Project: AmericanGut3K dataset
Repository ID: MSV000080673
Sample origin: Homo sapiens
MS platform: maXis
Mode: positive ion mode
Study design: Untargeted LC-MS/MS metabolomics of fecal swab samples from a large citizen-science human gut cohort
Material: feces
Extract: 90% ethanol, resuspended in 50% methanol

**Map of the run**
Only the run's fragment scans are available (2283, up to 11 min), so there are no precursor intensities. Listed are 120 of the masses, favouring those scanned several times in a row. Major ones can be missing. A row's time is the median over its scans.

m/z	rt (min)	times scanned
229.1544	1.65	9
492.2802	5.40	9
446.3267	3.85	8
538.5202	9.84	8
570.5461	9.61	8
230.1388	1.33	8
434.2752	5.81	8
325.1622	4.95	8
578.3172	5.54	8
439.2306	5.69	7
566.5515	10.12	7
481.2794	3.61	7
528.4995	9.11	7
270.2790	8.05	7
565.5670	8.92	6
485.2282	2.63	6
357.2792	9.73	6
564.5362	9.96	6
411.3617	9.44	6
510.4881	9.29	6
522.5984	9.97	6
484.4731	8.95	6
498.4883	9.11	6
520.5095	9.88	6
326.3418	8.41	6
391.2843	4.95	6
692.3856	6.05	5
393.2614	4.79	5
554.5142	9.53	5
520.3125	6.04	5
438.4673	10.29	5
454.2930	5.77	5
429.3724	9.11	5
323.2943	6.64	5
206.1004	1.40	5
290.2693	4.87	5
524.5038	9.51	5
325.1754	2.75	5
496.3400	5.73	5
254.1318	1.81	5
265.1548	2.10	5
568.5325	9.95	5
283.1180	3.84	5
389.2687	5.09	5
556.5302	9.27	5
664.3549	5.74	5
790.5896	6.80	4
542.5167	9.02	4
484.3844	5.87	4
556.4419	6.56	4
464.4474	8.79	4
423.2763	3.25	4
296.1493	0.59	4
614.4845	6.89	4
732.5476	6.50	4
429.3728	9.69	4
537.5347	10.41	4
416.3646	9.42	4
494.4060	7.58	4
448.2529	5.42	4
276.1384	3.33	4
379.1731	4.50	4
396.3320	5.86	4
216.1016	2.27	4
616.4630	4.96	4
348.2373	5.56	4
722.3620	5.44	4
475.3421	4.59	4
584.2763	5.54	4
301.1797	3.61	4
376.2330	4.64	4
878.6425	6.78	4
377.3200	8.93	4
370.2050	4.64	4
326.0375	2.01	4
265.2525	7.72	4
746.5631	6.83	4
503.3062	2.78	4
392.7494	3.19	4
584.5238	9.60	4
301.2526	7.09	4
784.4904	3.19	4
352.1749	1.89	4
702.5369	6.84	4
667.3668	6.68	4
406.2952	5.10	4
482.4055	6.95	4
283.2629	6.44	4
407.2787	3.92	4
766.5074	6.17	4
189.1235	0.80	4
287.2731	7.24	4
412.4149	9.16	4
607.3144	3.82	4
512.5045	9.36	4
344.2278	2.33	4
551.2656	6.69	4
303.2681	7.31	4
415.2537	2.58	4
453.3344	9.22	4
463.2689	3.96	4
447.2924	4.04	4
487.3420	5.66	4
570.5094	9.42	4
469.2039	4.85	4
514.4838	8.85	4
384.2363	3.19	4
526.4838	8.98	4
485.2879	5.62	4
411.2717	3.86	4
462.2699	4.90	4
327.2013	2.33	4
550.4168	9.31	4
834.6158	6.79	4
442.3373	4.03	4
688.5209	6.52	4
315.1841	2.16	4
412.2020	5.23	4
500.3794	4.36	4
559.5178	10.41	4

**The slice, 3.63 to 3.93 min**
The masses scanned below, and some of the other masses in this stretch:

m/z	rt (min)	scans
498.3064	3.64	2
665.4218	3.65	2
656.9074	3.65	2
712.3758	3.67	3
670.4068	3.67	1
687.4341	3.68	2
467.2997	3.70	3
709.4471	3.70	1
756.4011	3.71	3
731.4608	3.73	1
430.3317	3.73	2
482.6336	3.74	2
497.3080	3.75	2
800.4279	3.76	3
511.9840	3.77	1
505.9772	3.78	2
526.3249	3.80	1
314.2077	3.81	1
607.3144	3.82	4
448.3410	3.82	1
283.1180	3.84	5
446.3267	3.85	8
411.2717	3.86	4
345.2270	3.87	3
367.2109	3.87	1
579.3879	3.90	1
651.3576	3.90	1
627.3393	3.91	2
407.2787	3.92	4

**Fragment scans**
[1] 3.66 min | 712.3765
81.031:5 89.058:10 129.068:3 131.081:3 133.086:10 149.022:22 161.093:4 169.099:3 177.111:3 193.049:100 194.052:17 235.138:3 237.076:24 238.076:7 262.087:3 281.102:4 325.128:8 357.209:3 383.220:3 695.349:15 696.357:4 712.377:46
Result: C32H58NO16+; most likely C32H54O16 as [M+NH4]+. No structure assigned.
Annotated peaks:
- 712.377: C32H58NO16+ precursor
- 695.349: C32H55O16+ (NH3 lost)
- 325.128: C16H21O7+
- 237.076: C12H13O5+
- 193.049: C10H9O4+
- 133.086: C6H13O3+

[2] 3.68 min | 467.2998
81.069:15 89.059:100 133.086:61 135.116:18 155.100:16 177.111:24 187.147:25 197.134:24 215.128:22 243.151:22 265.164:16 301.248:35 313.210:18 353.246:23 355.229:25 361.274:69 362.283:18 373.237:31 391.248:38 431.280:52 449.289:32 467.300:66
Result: Ion formula probably C26H43O7+.
Annotated peaks:
- 467.300: C26H43O7+ precursor
- 449.289: C26H41O6+ (H2O lost)
- 431.280: C26H39O5+ (2 H2O lost)
- 391.248: C23H35O5+ (C3H8O2 lost)
- 373.237: C23H33O4+
- 361.274: C23H37O3+
- 265.164: C12H25O6+
- 187.147: C14H19+
- 135.116: C10H15+
- 81.069: C6H9+

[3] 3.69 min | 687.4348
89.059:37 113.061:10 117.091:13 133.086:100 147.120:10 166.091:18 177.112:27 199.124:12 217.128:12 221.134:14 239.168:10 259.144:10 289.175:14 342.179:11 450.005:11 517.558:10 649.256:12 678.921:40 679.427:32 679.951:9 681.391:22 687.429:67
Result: Fragments with one fitting formula: 133.086 C6H13O3+, 117.091 C6H13O2+, 89.059 C4H9O2+. No formula scored well. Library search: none.

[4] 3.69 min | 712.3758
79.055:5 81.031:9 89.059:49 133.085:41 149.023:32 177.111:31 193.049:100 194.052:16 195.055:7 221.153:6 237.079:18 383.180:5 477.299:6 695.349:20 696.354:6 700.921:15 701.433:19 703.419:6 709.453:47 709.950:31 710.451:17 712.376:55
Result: C32H58NO16+; most likely C32H54O16 as [M+NH4]+. No structure assigned.
Chance of each structure for C32H54O16 [M+NH4]+:
- O=C(O)c1ccccc1C(=O)OCCOCCOCCOCCOCCOCCOCCOCCOCCOCCOCCOCCO (in silico), p=14%
- O=C(OCCOCCOCCOCCOCCOCCO)c1ccccc1C(=O)OCCOCCOCCOCCOCCOCCO (in silico), p=3%
- other, p=83%
Annotated peaks:
- 712.376: C32H58NO16+ precursor
- 695.349: C32H55O16+ (NH3 lost)
- 383.180: C30H23+
- 237.079: C15H11NO2+•
- 221.153: C14H21O2+
- 193.049: C10H9O4+
- 177.111: C8H17O4+
- 149.023: C8H5O3+
- 133.085: C6H13O3+
- 89.059: C4H9O2+
- 79.055: C6H7+

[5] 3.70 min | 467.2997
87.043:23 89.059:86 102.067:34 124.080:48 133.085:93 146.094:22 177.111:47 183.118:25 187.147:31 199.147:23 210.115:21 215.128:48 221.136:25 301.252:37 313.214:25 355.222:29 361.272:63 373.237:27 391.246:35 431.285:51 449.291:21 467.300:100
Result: Ion formula probably C26H43O7+.
Annotated peaks:
- 467.300: C26H43O7+ precursor
- 449.291: C26H41O6+ (H2O lost)
- 391.246: C23H35O5+ (C3H8O2 lost)
- 373.237: C23H33O4+
- 361.272: C23H37O3+
- 301.252: C21H33O+
- 215.128: C11H19O4+
- 199.147: C15H19+
- 87.043: C4H7O2+

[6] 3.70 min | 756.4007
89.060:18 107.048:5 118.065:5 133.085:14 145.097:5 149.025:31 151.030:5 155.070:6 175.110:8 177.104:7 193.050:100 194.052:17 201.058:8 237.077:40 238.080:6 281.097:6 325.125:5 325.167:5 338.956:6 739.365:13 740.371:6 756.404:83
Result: Fragments with one fitting formula: 155.070 C8H11O3+, 145.097 C6H13N2O2+, 118.065 C8H8N+, 89.060 C4H9O2+. No formula scored well. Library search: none.

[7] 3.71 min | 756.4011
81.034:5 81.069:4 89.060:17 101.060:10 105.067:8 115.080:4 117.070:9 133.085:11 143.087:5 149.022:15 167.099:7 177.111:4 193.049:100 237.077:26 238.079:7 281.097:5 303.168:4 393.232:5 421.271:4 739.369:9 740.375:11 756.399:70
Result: Fragments with one fitting formula: 133.085 C6H13O3+, 101.060 C5H9O2+, 89.060 C4H9O2+. No formula scored well. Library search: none.

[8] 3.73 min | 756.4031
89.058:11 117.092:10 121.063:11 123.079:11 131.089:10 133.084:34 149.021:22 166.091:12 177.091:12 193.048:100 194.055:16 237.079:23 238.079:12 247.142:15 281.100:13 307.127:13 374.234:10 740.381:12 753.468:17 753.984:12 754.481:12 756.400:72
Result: Ion formula probably C34H62NO17+. A better scan would help confirm this.

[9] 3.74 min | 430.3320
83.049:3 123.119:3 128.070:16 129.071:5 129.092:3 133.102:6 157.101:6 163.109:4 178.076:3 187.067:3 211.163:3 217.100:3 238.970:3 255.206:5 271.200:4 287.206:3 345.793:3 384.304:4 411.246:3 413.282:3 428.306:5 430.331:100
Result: Ion formula probably C27H44NO3+.

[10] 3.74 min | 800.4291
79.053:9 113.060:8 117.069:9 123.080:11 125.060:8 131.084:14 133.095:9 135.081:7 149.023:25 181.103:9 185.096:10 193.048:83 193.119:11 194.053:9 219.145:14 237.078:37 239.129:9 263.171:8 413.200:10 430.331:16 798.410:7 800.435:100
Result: Fragments with one fitting formula: 125.060 C7H9O2+, 113.060 C6H9O2+. No formula scored well. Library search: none.

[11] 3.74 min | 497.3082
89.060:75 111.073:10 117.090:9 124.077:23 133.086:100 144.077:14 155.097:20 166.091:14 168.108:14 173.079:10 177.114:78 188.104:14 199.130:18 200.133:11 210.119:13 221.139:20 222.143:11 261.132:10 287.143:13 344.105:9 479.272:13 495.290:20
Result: Fragments with one fitting formula: 144.077 C5H10N3O2+, 133.086 C6H13O3+, 117.090 C6H13O2+, 89.060 C4H9O2+. No formula scored well. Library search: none.

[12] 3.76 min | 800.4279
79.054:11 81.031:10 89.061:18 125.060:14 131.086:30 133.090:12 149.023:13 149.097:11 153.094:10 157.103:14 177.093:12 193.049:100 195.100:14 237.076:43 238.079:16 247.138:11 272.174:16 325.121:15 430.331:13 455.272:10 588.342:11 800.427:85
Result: Fragments with one fitting formula: 131.086 C10H11+, 79.054 C6H7+. No formula scored well. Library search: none.

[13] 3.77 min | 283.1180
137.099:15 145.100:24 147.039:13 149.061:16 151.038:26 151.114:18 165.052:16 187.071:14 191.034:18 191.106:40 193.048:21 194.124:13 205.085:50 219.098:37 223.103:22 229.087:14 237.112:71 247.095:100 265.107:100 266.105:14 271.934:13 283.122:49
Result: Ion formula probably C14H19O6+.

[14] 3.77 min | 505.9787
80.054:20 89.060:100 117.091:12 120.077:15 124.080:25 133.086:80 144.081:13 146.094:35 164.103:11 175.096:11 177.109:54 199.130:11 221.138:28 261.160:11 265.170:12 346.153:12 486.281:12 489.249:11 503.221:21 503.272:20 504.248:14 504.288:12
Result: Fragments with one fitting formula: 144.081 C10H10N+, 133.086 C6H13O3+, 117.091 C6H13O2+. No formula scored well. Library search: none.

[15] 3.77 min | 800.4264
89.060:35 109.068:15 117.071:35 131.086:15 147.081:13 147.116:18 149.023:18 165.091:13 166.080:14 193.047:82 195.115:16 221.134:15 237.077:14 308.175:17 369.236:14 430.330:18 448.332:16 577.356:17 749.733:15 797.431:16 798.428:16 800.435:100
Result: Fragments with one fitting formula: 149.023 C8H5O3+, 147.116 C11H15+, 131.086 C10H11+, 89.060 C4H9O2+. No formula scored well. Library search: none.

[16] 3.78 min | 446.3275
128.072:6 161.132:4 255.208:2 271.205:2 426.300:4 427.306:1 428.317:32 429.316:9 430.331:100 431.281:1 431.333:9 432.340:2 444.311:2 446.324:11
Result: Ion formula C27H44NO4+; adduct and structure open.

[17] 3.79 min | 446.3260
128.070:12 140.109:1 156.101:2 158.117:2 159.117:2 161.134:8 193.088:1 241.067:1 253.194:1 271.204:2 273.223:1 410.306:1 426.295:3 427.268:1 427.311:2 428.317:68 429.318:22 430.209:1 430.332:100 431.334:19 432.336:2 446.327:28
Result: Ion formula C27H44NO4+; adduct and structure open.

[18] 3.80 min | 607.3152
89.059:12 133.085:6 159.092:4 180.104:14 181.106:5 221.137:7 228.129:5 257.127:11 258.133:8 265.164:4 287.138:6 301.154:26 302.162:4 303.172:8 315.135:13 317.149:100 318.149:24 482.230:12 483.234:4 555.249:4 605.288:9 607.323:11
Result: C33H43N4O7+; most likely C33H42N4O7 as [M+H]+. No structure assigned. Likely class: Tetrapyrroles and derivatives.
Chance of each structure for C33H42N4O7 [M+H]+:
- C=CC1=C(C)C(Cc2[nH]c(Cc3[nH]c(C=C4NC(=O)C(C)C4CC)c(C)c3CCC(=O)O)c(CC(O)C(=O)O)c2C)NC1=O, p=8%
- C=CC1=C(C)C(Cc2[nH]c(Cc3[nH]c(C=C4NC(=O)C(C)C4CCO)c(C)c3CCC(=O)O)c(CCC(=O)O)c2C)NC1=O, p=4%
- C=CC1=C(C)C(Cc2[nH]c(Cc3[nH]c(C=C4NC(=O)C(C)C4C(C)O)c(C)c3CCC(=O)O)c(CCC(=O)O)c2C)NC1=O, p=4%
- CC=C1C(=O)NC(Cc2[nH]c(Cc3[nH]c(C=C4NC(=O)C(C)C4CC)c(C)c3CCC(=O)O)c(CCC(=O)O)c2C)C1=CO, p=3%
- other, p=81%
Annotated peaks:
- 482.230: C28H34O7+•
- 318.149: C21H20NO2+
- 317.149: C17H21N2O4+
- 301.154: C17H21N2O3+
- 287.138: C16H19N2O3+
- 265.164: C12H25O6+
- 258.133: C12H20NO5+
- 159.092: C10H11N2+

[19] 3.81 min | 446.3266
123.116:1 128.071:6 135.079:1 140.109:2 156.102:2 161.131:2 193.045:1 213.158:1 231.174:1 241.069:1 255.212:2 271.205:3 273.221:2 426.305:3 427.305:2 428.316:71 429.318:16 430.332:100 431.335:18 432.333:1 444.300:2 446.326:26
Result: Ion formula C27H44NO4+; adduct and structure open.

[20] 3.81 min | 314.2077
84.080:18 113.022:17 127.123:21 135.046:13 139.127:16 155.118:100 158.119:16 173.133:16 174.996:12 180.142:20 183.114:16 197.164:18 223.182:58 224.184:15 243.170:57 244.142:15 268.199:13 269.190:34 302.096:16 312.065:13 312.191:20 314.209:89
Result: Fragments with one fitting formula: 155.118 C8H15N2O+, 127.123 C7H15N2+, 84.080 C5H10N+. No formula scored well. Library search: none.

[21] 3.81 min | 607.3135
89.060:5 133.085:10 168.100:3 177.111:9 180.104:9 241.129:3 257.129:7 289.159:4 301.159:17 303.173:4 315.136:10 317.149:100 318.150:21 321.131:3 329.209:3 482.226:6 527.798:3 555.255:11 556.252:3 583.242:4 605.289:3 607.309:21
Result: C33H43N4O7+; most likely C33H42N4O7 as [M+H]+. No structure assigned. Likely class: Tetrapyrroles and derivatives. A better scan would help confirm this.
Chance of each structure for C33H42N4O7 [M+H]+:
- C=CC1=C(C)C(Cc2[nH]c(Cc3[nH]c(C=C4NC(=O)C(C)C4CC)c(C)c3CCC(=O)O)c(CC(O)C(=O)O)c2C)NC1=O, p=7%
- C=CC1=C(C)C(Cc2[nH]c(Cc3[nH]c(C=C4NC(=O)C(C)C4CCO)c(C)c3CCC(=O)O)c(CCC(=O)O)c2C)NC1=O, p=3%
- C=CC1=C(C)C(Cc2[nH]c(Cc3[nH]c(C=C4NC(=O)C(C)C4C(C)O)c(C)c3CCC(=O)O)c(CCC(=O)O)c2C)NC1=O, p=3%
- CC=C1C(=O)NC(Cc2[nH]c(Cc3[nH]c(C=C4NC(=O)C(C)C4CC)c(C)c3CCC(=O)O)c(CCC(=O)O)c2C)C1=CO, p=3%
- other, p=84%
Annotated peaks:
- 607.309: C33H43N4O7+ precursor
- 482.226: C26H32N3O6+
- 317.149: C17H21N2O4+
- 303.173: C22H23O+
- 301.159: C22H21O+
- 289.159: C21H21O+

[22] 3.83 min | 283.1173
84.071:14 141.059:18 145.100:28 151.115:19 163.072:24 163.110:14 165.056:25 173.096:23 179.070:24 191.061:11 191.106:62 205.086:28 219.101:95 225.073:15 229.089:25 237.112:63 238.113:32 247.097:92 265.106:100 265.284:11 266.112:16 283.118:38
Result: C14H19O6+; most likely C14H18O6 as [M+H]+. No structure assigned.
Annotated peaks:
- 283.118: C14H19O6+ precursor
- 265.106: C14H17O5+ (H2O lost)
- 247.097: C14H15O4+ (2 H2O lost)
- 237.112: C13H17O4+ (CH2O2 lost)
- 219.101: C13H15O3+ (CH2O2 + H2O lost)
- 205.086: C12H13O3+ (C2H6O3 lost)
- 191.106: C12H15O2+ (C2H4O4 lost)
- 179.070: C10H11O3+
- 173.096: C12H13O+

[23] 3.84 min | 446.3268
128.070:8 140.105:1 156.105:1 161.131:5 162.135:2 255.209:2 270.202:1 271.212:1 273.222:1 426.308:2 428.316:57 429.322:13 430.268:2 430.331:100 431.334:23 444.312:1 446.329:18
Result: Ion formula C27H44NO4+; adduct and structure open.

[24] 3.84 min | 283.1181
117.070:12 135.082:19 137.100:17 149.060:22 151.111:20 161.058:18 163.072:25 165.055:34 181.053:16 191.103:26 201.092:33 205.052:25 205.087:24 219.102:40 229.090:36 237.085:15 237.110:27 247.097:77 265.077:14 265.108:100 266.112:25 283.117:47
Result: Ion formula C14H19O6+; adduct and structure open. A better scan would help confirm this.

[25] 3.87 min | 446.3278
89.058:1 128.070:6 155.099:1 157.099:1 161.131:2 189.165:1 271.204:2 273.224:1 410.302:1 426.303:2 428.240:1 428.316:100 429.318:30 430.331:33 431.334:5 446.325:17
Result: Ion formula C27H44NO4+; adduct and structure open. Likely class: Steroids and steroid derivatives.
Annotated peaks:
- 446.325: C27H44NO4+ precursor
- 428.316: C27H42NO3+ (H2O lost)
- 128.070: C6H10NO2+

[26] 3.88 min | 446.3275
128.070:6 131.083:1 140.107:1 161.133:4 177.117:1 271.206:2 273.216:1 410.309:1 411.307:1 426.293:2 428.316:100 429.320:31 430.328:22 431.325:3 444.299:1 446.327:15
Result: Ion formula C27H44NO4+; adduct and structure open. A better scan would help confirm this.
Annotated peaks:
- 446.327: C27H44NO4+ precursor
- 428.316: C27H42NO3+ (H2O lost)
- 161.133: C12H17+
- 128.070: C6H10NO2+

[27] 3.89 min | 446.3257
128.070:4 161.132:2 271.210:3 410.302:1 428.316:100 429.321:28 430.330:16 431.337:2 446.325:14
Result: Ion formula C27H44NO4+; adduct and structure open. Likely class: Steroids and steroid derivatives.
Annotated peaks:
- 446.325: C27H44NO4+ precursor
- 428.316: C27H42NO3+ (H2O lost)
- 128.070: C6H10NO2+

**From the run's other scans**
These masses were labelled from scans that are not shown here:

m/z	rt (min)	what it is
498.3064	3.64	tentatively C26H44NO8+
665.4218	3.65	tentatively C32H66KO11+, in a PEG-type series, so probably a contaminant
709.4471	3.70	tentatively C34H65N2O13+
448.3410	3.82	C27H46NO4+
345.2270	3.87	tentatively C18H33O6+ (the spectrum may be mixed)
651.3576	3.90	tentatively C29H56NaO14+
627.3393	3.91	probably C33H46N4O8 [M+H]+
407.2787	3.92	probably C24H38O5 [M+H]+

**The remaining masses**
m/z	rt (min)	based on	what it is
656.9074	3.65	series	likely an ethoxylated polymer, one of a series with steps of C2H4O
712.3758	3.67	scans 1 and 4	probably C32H54O16 [M+NH4]+
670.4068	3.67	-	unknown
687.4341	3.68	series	likely an ethoxylated polymer, one of a series with steps of C2H4O
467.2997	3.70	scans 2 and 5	tentatively C26H43O7+
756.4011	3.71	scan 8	tentatively C34H62NO17+
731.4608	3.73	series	likely an ethoxylated polymer, one of a series with steps of C2H4O
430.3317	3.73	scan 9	tentatively C27H44NO3+
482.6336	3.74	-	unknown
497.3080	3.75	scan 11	unknown
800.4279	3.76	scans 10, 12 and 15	unknown
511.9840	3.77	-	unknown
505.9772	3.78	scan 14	unknown
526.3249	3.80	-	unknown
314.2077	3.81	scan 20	unknown
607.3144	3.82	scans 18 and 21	probably C33H42N4O7 [M+H]+
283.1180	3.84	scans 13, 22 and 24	probably C14H18O6 [M+H]+
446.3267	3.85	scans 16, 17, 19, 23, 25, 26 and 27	probably C27H44NO4+
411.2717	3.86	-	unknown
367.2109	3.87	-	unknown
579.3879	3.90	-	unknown